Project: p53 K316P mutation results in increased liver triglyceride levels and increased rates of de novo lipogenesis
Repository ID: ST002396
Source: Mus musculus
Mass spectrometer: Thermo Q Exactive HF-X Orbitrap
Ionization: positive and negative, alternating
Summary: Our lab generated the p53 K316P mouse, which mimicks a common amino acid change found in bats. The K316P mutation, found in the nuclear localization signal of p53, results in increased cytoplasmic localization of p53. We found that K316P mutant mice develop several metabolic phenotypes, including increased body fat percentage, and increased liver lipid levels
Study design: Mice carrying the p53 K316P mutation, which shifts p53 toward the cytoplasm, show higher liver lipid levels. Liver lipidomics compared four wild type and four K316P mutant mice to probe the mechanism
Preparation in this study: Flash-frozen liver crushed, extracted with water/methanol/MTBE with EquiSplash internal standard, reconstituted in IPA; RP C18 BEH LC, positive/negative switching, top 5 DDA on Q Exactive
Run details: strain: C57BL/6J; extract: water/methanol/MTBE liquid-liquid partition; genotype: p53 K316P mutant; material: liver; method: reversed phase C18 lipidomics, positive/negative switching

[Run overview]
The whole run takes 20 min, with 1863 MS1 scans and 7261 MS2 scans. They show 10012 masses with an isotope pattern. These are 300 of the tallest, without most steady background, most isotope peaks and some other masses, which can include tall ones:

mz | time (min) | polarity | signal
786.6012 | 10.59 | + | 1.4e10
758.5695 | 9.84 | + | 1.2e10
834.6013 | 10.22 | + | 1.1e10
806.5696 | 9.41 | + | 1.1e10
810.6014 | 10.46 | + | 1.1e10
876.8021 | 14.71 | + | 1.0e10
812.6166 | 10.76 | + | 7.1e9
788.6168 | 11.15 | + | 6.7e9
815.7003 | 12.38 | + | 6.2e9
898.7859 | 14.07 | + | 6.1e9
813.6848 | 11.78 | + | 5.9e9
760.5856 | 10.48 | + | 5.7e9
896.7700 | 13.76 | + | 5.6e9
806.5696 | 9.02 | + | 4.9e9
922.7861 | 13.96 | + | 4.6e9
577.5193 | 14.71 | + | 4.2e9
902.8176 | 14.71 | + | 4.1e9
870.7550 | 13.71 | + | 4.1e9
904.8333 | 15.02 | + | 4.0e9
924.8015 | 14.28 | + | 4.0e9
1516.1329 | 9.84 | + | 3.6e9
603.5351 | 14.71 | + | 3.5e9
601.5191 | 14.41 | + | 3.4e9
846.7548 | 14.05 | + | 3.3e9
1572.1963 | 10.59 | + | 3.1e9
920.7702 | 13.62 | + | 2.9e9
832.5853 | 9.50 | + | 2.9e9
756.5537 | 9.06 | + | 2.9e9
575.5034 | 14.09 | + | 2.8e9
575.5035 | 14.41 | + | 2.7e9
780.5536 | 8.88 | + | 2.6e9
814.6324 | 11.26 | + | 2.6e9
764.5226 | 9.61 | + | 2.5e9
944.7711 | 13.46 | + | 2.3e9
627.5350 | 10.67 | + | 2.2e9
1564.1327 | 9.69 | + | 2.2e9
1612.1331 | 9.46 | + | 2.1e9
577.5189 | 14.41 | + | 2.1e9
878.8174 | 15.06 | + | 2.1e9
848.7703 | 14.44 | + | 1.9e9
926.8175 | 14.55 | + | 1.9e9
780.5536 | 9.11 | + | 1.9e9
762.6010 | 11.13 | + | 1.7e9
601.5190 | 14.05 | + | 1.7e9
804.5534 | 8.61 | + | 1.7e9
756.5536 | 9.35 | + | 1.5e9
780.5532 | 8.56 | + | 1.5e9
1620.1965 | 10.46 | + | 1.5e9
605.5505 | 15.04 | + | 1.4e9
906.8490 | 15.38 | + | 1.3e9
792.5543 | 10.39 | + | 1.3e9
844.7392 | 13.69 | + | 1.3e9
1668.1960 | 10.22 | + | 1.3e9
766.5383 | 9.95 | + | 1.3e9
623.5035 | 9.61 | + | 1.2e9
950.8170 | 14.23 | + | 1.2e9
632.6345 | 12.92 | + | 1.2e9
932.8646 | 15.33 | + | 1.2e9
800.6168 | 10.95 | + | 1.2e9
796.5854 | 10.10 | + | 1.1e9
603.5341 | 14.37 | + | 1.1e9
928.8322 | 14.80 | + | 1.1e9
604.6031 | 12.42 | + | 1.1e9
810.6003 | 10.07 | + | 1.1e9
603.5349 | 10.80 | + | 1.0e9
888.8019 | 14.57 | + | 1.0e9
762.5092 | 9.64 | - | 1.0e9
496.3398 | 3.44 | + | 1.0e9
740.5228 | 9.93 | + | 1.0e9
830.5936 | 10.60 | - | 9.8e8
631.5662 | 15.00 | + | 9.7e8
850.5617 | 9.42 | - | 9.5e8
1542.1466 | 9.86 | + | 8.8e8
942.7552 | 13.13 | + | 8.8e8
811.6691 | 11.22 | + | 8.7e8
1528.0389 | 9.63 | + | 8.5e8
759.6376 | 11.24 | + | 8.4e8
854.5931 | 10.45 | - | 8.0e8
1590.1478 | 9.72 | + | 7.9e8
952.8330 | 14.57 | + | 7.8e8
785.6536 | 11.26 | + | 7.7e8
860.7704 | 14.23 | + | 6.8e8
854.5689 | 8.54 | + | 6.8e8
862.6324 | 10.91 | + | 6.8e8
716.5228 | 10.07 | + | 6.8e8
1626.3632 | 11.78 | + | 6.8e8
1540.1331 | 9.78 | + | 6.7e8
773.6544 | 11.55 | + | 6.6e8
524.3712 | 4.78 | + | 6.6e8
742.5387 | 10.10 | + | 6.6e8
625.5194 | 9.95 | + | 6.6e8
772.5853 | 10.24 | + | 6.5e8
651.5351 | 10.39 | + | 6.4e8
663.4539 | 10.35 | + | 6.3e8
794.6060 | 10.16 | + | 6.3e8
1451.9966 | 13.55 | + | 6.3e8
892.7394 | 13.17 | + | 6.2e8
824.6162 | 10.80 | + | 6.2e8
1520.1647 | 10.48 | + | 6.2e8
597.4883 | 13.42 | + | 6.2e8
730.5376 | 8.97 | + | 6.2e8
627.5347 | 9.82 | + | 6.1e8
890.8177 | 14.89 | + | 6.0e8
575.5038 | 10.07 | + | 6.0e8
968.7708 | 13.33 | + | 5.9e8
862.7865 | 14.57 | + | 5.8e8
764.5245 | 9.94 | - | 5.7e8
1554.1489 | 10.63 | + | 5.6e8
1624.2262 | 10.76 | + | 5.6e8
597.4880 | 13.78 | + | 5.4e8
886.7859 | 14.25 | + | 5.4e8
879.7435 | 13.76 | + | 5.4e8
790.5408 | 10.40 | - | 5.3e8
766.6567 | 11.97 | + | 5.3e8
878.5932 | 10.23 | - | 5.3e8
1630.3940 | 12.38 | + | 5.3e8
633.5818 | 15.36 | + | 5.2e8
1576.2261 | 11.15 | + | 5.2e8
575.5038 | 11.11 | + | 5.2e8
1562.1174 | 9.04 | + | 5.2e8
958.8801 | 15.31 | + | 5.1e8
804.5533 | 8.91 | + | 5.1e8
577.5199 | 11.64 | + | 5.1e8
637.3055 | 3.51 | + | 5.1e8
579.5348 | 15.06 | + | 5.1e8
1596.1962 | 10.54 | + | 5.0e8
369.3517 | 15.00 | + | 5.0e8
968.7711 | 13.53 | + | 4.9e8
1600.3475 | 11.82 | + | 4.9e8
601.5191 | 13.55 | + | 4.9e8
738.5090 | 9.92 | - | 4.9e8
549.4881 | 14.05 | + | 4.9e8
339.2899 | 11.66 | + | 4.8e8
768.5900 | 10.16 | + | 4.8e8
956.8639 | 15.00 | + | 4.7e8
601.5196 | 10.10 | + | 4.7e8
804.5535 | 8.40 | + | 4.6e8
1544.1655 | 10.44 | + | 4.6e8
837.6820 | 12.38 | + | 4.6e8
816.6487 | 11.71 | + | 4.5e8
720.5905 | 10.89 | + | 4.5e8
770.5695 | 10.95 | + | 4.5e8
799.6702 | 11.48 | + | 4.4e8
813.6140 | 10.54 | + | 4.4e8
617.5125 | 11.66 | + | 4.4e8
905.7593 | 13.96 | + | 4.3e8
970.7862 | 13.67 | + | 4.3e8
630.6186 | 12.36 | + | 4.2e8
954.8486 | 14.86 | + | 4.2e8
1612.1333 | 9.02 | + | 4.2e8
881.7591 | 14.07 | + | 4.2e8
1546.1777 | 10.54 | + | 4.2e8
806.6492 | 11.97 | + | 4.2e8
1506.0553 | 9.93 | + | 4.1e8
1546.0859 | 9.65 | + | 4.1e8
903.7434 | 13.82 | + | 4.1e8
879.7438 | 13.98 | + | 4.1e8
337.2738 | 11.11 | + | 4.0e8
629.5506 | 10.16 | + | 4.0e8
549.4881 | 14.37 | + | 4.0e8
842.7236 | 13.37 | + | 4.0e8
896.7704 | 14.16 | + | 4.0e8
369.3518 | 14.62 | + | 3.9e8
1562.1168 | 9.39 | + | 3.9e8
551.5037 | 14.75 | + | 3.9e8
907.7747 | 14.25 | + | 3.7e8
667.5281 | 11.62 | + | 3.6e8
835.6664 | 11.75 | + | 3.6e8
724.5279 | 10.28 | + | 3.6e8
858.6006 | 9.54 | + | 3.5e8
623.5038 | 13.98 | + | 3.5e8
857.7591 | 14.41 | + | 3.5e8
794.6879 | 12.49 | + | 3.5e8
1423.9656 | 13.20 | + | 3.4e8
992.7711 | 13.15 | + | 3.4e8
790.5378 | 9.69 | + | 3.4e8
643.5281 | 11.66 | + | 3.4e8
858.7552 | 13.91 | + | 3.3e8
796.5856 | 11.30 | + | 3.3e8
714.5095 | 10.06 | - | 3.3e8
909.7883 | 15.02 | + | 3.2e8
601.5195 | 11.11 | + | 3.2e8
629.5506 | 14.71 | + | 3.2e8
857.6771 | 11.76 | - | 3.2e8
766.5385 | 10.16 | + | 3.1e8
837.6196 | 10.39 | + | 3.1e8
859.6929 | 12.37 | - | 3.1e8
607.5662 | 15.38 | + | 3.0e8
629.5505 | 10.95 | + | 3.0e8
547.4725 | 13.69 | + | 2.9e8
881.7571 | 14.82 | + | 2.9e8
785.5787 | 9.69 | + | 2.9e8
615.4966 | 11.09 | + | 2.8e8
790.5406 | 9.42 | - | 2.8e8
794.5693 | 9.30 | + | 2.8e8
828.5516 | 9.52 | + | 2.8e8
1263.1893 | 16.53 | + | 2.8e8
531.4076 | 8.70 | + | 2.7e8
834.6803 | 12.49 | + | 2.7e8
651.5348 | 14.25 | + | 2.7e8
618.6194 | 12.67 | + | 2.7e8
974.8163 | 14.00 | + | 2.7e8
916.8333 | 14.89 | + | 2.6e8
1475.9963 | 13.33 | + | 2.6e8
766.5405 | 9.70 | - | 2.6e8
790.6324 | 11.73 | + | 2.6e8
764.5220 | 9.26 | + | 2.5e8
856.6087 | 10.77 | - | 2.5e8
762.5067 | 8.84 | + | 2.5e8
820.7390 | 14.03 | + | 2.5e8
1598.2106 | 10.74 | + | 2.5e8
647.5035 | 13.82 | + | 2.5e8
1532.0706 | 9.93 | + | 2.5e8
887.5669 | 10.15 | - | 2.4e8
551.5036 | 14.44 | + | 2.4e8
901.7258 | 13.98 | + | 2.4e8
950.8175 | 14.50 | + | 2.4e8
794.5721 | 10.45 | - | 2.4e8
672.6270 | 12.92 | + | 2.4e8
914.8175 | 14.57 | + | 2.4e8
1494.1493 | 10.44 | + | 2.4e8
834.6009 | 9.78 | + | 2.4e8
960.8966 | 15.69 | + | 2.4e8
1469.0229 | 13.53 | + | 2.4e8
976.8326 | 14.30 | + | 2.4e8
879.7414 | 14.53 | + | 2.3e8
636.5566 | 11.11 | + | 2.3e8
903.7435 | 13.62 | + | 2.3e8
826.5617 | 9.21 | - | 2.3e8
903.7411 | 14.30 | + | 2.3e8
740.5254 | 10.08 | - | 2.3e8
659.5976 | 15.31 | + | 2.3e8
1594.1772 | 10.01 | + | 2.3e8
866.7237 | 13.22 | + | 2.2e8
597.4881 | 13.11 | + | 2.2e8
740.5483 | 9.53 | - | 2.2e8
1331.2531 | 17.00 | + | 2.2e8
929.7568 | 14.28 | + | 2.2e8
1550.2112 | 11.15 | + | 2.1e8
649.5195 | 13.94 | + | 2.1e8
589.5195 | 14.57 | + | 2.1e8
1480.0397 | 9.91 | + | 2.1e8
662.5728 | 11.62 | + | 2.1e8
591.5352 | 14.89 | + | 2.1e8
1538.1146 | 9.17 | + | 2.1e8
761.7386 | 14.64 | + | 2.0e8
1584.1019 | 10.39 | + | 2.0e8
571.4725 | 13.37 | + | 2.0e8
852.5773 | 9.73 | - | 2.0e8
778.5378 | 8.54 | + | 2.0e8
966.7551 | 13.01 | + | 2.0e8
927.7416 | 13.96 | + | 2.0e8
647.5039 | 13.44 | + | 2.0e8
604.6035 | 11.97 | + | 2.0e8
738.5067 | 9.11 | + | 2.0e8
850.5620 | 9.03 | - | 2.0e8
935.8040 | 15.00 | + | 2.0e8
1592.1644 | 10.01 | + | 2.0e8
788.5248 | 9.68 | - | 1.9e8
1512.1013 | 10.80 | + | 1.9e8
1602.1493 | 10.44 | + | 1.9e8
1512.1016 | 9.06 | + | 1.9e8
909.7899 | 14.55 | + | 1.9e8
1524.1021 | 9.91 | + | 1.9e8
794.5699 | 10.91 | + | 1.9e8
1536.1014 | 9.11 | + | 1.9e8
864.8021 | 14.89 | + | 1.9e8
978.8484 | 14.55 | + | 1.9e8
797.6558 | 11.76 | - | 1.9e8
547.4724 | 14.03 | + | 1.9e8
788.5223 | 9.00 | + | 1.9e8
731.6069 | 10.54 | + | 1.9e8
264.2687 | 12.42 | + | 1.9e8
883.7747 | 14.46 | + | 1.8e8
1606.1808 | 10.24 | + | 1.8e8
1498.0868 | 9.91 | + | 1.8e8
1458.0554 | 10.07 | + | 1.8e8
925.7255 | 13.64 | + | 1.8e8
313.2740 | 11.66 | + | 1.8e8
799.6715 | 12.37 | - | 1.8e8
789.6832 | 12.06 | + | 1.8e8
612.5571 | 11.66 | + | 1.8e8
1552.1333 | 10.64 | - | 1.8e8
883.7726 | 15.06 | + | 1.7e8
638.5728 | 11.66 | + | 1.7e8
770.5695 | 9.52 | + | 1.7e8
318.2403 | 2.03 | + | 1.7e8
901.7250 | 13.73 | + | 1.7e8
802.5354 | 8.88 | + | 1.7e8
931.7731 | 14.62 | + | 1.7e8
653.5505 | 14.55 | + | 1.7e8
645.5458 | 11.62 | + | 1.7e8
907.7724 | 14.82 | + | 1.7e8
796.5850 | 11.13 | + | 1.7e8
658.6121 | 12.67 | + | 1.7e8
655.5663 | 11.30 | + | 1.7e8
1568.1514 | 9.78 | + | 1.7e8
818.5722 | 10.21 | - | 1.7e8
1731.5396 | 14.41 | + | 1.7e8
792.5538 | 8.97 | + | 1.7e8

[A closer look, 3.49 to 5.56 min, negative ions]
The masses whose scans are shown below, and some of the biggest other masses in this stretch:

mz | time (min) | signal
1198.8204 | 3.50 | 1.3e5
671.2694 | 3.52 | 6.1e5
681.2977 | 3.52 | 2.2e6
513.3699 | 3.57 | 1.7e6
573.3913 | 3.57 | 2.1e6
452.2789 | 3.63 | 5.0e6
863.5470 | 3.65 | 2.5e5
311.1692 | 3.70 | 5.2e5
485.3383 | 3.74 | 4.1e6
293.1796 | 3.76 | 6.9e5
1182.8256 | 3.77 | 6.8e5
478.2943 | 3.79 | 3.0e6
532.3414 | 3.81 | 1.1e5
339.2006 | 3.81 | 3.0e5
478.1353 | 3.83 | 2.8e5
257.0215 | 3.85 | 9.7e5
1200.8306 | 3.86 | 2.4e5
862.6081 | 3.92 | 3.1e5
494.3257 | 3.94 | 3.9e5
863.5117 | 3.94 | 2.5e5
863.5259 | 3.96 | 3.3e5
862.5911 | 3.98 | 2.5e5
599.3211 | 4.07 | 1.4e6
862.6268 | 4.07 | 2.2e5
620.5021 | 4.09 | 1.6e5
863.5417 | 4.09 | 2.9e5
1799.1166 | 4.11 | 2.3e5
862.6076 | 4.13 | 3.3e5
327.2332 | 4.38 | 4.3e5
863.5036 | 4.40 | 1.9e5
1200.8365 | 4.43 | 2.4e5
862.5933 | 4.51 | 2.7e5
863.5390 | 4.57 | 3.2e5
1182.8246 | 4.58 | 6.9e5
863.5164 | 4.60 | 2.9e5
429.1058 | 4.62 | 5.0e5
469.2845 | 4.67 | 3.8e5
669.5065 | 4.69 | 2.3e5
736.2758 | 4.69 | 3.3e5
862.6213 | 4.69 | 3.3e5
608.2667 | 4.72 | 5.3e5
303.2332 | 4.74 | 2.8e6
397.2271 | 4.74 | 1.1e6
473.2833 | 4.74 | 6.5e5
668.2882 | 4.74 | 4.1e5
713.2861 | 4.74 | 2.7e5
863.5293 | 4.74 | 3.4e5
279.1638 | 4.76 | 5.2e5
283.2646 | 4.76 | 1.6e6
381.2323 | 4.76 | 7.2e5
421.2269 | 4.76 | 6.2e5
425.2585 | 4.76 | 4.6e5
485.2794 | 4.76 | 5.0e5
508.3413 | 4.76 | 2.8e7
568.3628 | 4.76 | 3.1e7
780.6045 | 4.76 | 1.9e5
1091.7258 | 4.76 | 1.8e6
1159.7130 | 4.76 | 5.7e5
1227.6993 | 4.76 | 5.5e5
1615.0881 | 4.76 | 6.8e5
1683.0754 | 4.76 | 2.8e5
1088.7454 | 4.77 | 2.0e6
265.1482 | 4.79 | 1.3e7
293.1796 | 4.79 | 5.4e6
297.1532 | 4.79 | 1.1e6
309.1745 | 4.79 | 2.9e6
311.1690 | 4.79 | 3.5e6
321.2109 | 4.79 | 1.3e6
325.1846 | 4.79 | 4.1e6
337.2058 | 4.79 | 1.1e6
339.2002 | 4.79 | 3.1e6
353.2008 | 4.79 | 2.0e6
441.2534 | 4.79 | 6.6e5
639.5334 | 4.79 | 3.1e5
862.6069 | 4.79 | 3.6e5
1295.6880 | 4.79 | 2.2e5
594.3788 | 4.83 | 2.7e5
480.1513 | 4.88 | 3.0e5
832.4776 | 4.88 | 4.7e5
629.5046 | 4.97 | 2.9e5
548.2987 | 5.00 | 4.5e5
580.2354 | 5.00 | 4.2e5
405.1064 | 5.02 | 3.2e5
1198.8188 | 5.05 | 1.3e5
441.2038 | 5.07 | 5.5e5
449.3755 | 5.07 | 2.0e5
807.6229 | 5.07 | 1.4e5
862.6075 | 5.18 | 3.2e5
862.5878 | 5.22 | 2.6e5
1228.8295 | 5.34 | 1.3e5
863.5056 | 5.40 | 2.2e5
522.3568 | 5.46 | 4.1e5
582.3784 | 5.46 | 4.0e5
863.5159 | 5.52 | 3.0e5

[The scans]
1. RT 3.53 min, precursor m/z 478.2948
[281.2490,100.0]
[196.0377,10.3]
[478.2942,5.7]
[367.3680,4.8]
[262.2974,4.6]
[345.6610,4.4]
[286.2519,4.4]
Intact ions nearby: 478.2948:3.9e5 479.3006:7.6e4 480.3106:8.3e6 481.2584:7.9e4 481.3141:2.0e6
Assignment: Fragments are those of a lysophosphatidylethanolamine. Mass fits LPE 18:1, C23H46NO7P, as [M-H]-. Double-bond position and branching are not determined.
Annotated peaks:
  196.0377: C5H11NO5P-
  281.2490: C18H33O2- (loss of C5H12NO5P)
  478.2942: C23H45NO7P- (precursor)

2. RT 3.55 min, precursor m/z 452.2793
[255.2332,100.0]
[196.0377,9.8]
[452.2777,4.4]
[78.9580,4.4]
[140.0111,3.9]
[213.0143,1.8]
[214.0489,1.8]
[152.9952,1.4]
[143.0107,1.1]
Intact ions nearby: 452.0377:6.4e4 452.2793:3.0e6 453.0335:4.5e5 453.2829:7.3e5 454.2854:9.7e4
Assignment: [M-H]- of LPE 16:0, C21H44NO7P (rule-based lipid annotation).
Annotated peaks:
  255.2332: C16H31O2- (loss of C5H12NO5P)
  452.2777: C21H43NO7P- (precursor)

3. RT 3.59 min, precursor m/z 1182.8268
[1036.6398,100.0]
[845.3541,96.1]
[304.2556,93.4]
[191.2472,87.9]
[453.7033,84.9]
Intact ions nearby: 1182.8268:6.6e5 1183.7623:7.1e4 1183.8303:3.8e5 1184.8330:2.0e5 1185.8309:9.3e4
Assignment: Tentative composition C62H108N11O11-. Another ion of the same compound would help confirm this. Some main peaks are unassigned, so the spectrum may be mixed.

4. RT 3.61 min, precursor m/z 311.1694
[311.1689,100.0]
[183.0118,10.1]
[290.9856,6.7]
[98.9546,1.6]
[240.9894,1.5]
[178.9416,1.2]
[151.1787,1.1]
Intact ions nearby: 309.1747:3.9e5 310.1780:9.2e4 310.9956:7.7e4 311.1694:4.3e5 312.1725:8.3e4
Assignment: C17H27O3S-; most likely C17H28O3S as [M-H]-. No structure assigned.

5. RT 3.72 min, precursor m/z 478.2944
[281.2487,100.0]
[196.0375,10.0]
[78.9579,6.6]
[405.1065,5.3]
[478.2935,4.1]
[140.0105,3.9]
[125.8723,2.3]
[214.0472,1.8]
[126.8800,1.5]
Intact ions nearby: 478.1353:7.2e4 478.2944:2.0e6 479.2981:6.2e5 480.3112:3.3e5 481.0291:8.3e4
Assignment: Level 3: LPE 18:1 | C23H46NO7P | [M-H]-. The chain is known only by its carbons and double bonds.
Annotated peaks:
  281.2487: C18H33O2- (loss of C5H12NO5P)
  478.2935: C23H45NO7P- (precursor)

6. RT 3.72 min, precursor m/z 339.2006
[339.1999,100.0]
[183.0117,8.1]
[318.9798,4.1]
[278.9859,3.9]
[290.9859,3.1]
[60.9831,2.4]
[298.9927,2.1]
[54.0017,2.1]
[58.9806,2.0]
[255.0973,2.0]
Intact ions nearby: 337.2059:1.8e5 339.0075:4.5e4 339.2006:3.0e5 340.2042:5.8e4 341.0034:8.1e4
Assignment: C19H31O3S-; most likely C19H32O3S as [M-H]-. No structure assigned.

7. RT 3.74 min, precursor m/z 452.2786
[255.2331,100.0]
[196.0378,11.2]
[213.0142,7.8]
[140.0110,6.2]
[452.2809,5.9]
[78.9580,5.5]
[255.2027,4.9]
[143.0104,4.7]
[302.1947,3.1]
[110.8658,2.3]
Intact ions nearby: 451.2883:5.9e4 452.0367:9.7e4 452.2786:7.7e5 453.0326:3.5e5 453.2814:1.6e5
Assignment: Lipid: LPE 16:0 (C21H44NO7P, [M-H]-). Branching and the place of the chain on the backbone are not determined.
Annotated peaks:
  196.0378: C5H11NO5P-
  255.2331: C16H31O2- (loss of C5H12NO5P)
  452.2809: C21H43NO7P- (precursor)

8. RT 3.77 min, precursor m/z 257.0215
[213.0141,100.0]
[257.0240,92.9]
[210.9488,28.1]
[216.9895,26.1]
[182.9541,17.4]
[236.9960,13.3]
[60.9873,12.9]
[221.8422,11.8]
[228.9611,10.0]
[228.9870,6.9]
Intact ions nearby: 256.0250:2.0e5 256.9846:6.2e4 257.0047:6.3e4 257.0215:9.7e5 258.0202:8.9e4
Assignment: Reads as nickel adduct ion (NiC6H16N2O3Cl-). Confidence 0.73.

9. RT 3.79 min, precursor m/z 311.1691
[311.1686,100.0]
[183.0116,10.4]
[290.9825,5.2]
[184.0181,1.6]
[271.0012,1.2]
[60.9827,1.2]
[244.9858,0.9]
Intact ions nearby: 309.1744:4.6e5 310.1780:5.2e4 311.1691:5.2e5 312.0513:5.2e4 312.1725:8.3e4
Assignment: Composition C17H27O3S-; not identified further.

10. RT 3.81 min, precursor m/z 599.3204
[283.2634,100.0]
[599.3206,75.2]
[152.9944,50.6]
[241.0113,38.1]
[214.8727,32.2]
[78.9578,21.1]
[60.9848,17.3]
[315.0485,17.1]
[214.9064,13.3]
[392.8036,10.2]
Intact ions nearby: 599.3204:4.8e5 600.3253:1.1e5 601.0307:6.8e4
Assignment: lysophosphatidylinositol; LPI 18:0; C27H53O12P; [M-H]-.
Annotated peaks:
  315.0485: C9H16O10P-
  599.3206: C27H52O12P- (precursor)

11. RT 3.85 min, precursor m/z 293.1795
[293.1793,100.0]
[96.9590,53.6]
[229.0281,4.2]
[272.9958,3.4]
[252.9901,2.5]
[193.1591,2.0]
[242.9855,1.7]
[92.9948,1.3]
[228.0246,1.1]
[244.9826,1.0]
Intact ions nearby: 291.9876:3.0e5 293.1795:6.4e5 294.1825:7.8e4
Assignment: C14H29O4S-; most likely C14H30O4S as [M-H]-. No structure assigned.

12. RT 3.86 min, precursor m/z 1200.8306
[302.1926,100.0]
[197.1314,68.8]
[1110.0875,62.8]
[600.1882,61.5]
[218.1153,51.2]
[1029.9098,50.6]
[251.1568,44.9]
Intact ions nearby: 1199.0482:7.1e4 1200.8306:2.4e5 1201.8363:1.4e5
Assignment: Tentative composition C62H110N11O12-. A better scan would help confirm this.

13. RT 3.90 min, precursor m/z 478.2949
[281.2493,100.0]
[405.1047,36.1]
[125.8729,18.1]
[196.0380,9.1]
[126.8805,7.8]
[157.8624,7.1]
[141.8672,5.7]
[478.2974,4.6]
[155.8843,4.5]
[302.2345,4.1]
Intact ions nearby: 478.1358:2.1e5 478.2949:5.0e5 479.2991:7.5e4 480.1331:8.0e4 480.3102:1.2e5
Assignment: Lipid: LPE 18:1 (C23H46NO7P, [M-H]-). The chain is known only by its carbons and double bonds.
Annotated peaks:
  196.0380: C5H11NO5P-
  281.2493: C18H33O2- (loss of C5H12NO5P)
  302.2345: C16H32NO4- (loss of C7H13O3P)
  478.2974: C23H45NO7P- (precursor)

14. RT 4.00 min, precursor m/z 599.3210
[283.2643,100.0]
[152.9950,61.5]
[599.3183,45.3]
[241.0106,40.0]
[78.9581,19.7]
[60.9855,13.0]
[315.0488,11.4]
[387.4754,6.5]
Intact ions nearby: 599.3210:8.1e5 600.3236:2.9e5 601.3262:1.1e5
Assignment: Lipid LPI 18:0 (C27H53O12P, [M-H]-), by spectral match. Belongs to lysophosphatidylinositol.
Annotated peaks:
  283.2643: C18H35O2-
  315.0488: C9H16O10P-
  599.3183: C27H52O12P- (precursor)

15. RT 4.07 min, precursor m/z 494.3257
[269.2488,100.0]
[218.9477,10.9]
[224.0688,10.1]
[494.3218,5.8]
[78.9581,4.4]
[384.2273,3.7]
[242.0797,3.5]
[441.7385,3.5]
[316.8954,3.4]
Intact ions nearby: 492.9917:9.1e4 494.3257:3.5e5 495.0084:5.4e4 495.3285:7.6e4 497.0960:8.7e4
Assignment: C24H49NO7P-; most likely C24H50NO7P as [M-H]-. No structure assigned. Confidence 0.90. Likely class: Glycerophospholipids.
Annotated peaks:
  269.2488: C17H33O2-
  494.3218: C24H49NO7P- (precursor)

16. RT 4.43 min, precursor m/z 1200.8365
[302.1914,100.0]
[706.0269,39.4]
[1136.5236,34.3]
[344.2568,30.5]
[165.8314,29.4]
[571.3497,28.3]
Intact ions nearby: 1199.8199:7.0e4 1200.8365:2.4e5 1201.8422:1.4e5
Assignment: C62H110N11O12-; most likely C62H111N11O12 as [M-H]-. No structure assigned. Some main peaks are unassigned, so the spectrum may be mixed.

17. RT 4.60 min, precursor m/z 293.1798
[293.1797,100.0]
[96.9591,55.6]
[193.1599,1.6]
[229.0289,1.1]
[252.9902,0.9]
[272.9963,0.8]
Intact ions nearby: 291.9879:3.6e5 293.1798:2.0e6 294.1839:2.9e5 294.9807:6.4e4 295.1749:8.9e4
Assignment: C14H29O4S-; most likely C14H30O4S as [M-H]-. No structure assigned.

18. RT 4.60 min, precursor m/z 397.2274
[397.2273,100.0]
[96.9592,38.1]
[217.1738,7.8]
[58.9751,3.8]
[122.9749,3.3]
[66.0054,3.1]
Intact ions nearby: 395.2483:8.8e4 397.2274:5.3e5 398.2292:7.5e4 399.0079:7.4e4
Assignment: Tentative composition C18H37O7S-.

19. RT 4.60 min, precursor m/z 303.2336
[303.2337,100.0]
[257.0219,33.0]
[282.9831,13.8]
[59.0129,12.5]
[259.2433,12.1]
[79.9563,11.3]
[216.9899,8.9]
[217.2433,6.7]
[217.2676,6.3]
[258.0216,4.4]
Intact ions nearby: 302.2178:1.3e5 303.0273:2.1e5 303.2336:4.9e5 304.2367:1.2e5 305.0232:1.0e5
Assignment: Composition C20H31O2-; not identified further.

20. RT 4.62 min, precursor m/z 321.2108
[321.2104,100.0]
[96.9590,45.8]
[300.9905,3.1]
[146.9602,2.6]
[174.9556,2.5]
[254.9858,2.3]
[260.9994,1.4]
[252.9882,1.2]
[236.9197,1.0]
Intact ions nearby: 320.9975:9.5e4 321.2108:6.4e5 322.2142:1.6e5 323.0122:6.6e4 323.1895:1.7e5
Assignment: C16H33O4S-; most likely C16H34O4S as [M-H]-. No structure assigned.

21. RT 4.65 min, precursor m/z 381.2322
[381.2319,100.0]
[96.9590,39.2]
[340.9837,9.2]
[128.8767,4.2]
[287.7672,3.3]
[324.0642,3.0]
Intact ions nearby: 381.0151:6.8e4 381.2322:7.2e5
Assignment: Tentative composition C18H37O6S-. A better scan would help confirm this.

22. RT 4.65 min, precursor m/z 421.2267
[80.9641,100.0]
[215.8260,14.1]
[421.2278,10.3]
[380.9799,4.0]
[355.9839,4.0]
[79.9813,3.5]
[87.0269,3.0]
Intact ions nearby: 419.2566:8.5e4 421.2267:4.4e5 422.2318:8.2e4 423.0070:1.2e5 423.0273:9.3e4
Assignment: Tentatively Docusate, CCCCC(CC)COC(=O)CC(C(=O)OCC(CC)CCCC)S(=O)(=O)O (C20H38O7S, [M-H]-).

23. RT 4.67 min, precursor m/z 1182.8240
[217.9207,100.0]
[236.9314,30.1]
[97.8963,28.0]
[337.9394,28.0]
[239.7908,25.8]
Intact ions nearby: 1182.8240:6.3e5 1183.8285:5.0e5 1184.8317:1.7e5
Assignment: Tentative composition C62H108N11O11-. Another ion of the same compound would help confirm this. Some main peaks are unassigned, so the spectrum may be mixed.

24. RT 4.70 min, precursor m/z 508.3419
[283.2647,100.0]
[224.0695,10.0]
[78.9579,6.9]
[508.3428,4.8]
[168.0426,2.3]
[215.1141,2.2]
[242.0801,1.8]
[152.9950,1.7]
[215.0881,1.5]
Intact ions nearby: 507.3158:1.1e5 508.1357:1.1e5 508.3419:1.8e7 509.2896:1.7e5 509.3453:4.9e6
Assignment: C25H51NO7P-; most likely C25H52NO7P as [M-H]-. No structure assigned. Confidence 0.99.
Annotated peaks:
  224.0695: C7H15NO5P-
  283.2647: C18H35O2-
  508.3428: C25H51NO7P- (precursor)
Candidates for C25H52NO7P [M-H]-, with the chance of each:
  CCCCCCCCCCCCCCCCCC(=O)OCC(O)COP(=O)(O)OCCN(C)C: 0.47
  something else: 0.53

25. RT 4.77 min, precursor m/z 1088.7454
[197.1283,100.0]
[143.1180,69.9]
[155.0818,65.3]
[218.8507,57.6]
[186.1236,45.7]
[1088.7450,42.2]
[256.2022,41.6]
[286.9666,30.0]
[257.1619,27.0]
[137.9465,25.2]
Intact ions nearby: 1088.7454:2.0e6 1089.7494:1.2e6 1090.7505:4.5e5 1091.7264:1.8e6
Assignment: Tentative composition C55H98N11O11-. A better scan would help confirm this. Confidence 0.69.
Annotated peaks:
  155.0818: C5H9N5O-•
  256.2022: C9H22N9-
  257.1619: C11H21N4O3-
  1088.7450: C55H98N11O11- (precursor)

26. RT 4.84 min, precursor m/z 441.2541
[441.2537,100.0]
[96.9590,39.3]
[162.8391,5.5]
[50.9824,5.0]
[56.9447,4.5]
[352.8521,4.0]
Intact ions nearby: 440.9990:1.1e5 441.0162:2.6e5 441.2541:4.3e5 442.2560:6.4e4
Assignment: Tentative composition C20H43O6P2-.

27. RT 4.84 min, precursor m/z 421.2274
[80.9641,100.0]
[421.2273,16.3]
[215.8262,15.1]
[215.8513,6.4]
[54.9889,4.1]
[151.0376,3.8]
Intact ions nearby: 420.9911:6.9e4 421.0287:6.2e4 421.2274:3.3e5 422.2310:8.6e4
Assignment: Tentative composition C20H37O7S-.

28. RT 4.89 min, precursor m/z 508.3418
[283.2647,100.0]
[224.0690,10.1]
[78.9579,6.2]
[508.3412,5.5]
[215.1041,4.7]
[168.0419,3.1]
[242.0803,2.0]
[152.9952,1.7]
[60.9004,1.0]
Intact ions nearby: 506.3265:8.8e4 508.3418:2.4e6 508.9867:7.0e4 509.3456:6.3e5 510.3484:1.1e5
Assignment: C25H51NO7P-; most likely C25H52NO7P as [M-H]-. No structure assigned. Confidence 0.99. Likely class: Glycerophospholipids.
Annotated peaks:
  283.2647: C18H35O2-
  508.3412: C25H51NO7P- (precursor)
Candidates for C25H52NO7P [M-H]-, with the chance of each:
  CCCCCCCCCCCCCCCCCC(=O)OCC(O)COP(=O)(O)OCCN(C)C: 0.47
  something else: 0.53

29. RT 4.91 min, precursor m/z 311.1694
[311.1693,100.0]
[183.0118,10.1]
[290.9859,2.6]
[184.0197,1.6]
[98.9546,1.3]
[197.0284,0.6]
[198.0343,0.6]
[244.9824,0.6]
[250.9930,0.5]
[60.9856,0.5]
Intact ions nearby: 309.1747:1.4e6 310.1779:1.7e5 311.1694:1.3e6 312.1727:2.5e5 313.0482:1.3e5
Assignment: Composition C17H27O3S-; not identified further.

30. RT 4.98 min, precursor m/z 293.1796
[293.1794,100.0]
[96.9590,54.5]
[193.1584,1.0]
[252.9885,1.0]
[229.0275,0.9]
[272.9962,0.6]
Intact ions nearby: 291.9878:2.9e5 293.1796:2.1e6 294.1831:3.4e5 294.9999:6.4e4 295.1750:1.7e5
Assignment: C14H29O4S-; most likely C14H30O4S as [M-H]-. No structure assigned.

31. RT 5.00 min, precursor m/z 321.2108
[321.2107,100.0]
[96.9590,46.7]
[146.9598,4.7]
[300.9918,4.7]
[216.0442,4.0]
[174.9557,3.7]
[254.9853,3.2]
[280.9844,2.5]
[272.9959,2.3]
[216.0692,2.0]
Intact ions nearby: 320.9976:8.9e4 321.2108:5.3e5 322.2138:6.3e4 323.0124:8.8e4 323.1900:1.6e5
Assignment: C16H33O4S-; most likely C16H34O4S as [M-H]-. No structure assigned.

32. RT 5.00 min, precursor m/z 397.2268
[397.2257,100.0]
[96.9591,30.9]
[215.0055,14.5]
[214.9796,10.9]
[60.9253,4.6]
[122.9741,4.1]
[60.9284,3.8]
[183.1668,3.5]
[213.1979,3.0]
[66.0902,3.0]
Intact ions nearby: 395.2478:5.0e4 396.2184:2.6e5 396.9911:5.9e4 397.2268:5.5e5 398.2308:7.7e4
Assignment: Composition C18H37O7S-; not identified further. A better scan would help confirm this.

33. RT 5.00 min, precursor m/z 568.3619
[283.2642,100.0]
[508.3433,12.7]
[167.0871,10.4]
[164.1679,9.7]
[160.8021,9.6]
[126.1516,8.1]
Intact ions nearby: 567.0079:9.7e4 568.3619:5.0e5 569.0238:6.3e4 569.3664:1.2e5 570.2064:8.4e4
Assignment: Lipid: LPC 18:0 (C26H54NO7P, [M+HCOO]-). The spectrum gives chain length, not branching or attachment site.
Annotated peaks:
  167.0871: C13H11-
  283.2642: C18H35O2-
  508.3433: C25H51NO7P- (loss of C2H4O2)

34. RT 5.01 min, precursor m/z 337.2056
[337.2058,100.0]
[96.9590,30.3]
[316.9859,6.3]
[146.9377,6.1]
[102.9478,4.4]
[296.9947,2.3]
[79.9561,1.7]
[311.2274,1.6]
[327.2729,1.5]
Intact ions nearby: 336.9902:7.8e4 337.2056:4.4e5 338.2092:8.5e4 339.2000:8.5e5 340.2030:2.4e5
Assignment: C16H33O5S-; most likely C16H34O5S as [M-H]-. No structure assigned.

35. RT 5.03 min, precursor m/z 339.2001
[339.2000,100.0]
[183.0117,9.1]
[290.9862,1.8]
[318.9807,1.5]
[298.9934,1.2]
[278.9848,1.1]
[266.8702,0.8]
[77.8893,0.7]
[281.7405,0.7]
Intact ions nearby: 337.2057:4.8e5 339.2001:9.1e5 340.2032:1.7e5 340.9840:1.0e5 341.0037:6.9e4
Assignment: C19H31O3S-; most likely C19H32O3S as [M-H]-. No structure assigned.

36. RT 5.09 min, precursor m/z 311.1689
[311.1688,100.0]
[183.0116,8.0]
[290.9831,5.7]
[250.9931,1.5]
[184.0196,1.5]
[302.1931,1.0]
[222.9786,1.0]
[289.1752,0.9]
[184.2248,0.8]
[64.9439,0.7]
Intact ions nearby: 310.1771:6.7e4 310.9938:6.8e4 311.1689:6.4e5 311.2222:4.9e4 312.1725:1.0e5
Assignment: C17H27O3S-; most likely C17H28O3S as [M-H]-. No structure assigned.

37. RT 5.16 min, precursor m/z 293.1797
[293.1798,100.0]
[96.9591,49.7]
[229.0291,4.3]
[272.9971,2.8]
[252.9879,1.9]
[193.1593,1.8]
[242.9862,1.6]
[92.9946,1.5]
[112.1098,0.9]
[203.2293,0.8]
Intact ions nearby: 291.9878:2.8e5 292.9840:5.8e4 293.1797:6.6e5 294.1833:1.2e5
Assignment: C14H29O4S-; most likely C14H30O4S as [M-H]-. No structure assigned.

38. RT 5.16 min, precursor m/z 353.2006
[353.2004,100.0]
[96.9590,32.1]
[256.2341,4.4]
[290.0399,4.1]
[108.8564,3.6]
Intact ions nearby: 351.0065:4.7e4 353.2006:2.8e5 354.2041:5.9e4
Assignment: Composition C16H33O6S-; not identified further. Another ion of the same compound would help confirm this.

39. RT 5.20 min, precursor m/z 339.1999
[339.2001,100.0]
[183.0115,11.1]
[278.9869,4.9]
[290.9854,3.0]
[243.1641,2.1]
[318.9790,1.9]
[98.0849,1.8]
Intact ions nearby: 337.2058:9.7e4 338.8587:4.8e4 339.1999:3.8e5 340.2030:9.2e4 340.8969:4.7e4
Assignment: C19H31O3S-; most likely C19H32O3S as [M-H]-. No structure assigned.

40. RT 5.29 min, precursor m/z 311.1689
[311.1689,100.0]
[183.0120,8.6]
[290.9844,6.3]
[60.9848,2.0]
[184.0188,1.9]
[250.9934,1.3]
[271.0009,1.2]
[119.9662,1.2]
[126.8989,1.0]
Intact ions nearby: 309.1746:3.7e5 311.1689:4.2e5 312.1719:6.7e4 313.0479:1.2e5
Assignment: C17H27O3S-; most likely C17H28O3S as [M-H]-. No structure assigned.

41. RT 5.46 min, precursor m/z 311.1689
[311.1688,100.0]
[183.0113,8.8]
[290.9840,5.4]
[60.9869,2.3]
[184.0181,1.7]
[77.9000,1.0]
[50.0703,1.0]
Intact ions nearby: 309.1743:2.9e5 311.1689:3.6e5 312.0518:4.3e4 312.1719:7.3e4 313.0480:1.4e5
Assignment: C17H27O3S-; most likely C17H28O3S as [M-H]-. No structure assigned.

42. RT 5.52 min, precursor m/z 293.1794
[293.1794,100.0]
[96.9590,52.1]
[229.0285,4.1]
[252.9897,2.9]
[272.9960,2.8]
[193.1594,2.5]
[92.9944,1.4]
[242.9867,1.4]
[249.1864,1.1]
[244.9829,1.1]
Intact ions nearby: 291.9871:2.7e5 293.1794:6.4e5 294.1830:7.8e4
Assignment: C14H29O4S-; most likely C14H30O4S as [M-H]-. No structure assigned.

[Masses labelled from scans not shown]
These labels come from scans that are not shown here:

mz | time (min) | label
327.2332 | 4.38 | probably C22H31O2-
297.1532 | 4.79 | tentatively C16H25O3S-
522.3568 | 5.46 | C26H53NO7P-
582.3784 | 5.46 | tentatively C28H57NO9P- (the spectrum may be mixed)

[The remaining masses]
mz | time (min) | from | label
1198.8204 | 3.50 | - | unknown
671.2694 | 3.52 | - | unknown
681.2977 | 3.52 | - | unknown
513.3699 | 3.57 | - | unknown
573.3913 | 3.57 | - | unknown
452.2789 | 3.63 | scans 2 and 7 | LPE 16:0, C21H44NO7P [M-H]-
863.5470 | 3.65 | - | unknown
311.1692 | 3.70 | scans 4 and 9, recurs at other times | probably C17H28O3S [M-H]- (perhaps background, or a peak's tail)
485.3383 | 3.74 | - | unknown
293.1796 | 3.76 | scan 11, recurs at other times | probably C14H30O4S [M-H]- (perhaps background, or a peak's tail)
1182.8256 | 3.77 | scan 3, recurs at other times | tentatively C62H108N11O11- (the spectrum may be mixed) (perhaps background, or a peak's tail)
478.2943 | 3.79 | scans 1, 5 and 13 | LPE 18:1, C23H46NO7P [M-H]-
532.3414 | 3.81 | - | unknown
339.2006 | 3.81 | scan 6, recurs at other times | probably C19H32O3S [M-H]- (perhaps background, or a peak's tail)
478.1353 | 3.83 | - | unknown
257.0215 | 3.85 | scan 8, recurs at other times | probably a nickel adduct ion (perhaps background, or a peak's tail)
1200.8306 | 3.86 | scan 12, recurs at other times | tentatively C62H110N11O12- (perhaps background, or a peak's tail)
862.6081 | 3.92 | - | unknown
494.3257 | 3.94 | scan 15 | probably C24H50NO7P [M-H]-
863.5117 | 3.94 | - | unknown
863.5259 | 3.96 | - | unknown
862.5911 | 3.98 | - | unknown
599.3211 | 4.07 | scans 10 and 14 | LPI 18:0, C27H53O12P [M-H]-
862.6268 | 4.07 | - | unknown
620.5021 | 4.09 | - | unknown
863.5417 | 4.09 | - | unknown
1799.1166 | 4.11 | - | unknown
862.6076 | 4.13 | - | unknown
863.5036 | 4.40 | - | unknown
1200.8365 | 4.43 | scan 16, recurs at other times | probably C62H111N11O12 [M-H]- (the spectrum may be mixed) (perhaps background, or a peak's tail)
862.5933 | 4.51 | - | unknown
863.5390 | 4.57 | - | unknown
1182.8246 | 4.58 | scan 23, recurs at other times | tentatively C62H108N11O11- (the spectrum may be mixed) (perhaps background, or a peak's tail)
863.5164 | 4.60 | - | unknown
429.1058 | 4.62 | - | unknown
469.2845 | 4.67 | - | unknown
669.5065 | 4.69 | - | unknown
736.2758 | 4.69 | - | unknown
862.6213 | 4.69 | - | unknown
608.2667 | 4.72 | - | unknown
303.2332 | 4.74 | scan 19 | probably C20H31O2-
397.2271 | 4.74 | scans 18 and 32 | tentatively C18H37O7S-
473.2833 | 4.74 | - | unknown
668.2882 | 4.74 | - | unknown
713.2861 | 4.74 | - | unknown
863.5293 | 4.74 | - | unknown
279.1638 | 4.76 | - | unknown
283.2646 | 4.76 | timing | probably an in-source fragment of the molecule that gives 568.3628 (LPC 18:0)
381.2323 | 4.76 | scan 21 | tentatively C18H37O6S-
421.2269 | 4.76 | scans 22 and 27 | tentatively Docusate, C20H38O7S [M-H]-, usually a lab contaminant
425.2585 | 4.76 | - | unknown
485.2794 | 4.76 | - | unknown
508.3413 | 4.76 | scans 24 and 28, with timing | C25H51NO7P-, probably an in-source fragment of the molecule that gives 568.3628 (LPC 18:0)
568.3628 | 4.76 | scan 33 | LPC 18:0, C26H54NO7P [M+HCOO]-
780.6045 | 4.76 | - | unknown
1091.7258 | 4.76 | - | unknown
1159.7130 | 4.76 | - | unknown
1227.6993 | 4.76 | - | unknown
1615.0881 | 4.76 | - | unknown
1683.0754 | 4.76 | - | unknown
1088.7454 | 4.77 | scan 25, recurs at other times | tentatively C55H98N11O11- (perhaps background, or a peak's tail)
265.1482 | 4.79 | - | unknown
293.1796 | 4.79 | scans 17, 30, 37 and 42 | probably C14H30O4S [M-H]-
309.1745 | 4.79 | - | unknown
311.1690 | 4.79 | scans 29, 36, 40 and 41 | probably C17H28O3S [M-H]-
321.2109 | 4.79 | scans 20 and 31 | probably C16H34O4S [M-H]-
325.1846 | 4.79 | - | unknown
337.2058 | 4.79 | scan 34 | probably C16H34O5S [M-H]-
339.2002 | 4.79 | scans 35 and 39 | probably C19H32O3S [M-H]-
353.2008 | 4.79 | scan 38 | probably C16H33O6S-
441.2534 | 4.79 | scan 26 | tentatively C20H43O6P2-
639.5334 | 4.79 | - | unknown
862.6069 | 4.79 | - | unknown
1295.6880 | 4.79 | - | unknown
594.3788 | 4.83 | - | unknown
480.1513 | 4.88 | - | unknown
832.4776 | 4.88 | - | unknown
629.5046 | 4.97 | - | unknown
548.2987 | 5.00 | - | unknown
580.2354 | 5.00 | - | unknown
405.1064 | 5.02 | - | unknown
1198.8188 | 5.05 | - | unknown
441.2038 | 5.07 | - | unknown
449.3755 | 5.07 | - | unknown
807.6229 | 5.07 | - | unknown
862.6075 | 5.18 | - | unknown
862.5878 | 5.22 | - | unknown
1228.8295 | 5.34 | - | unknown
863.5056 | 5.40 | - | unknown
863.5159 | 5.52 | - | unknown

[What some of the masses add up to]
- At 4.76 min, 3 masses probably come from one molecule, LPC 18:0 (C26H54NO7P): 568.3628 [M+HCOO]-, 283.2646 fragment and 508.3413 fragment.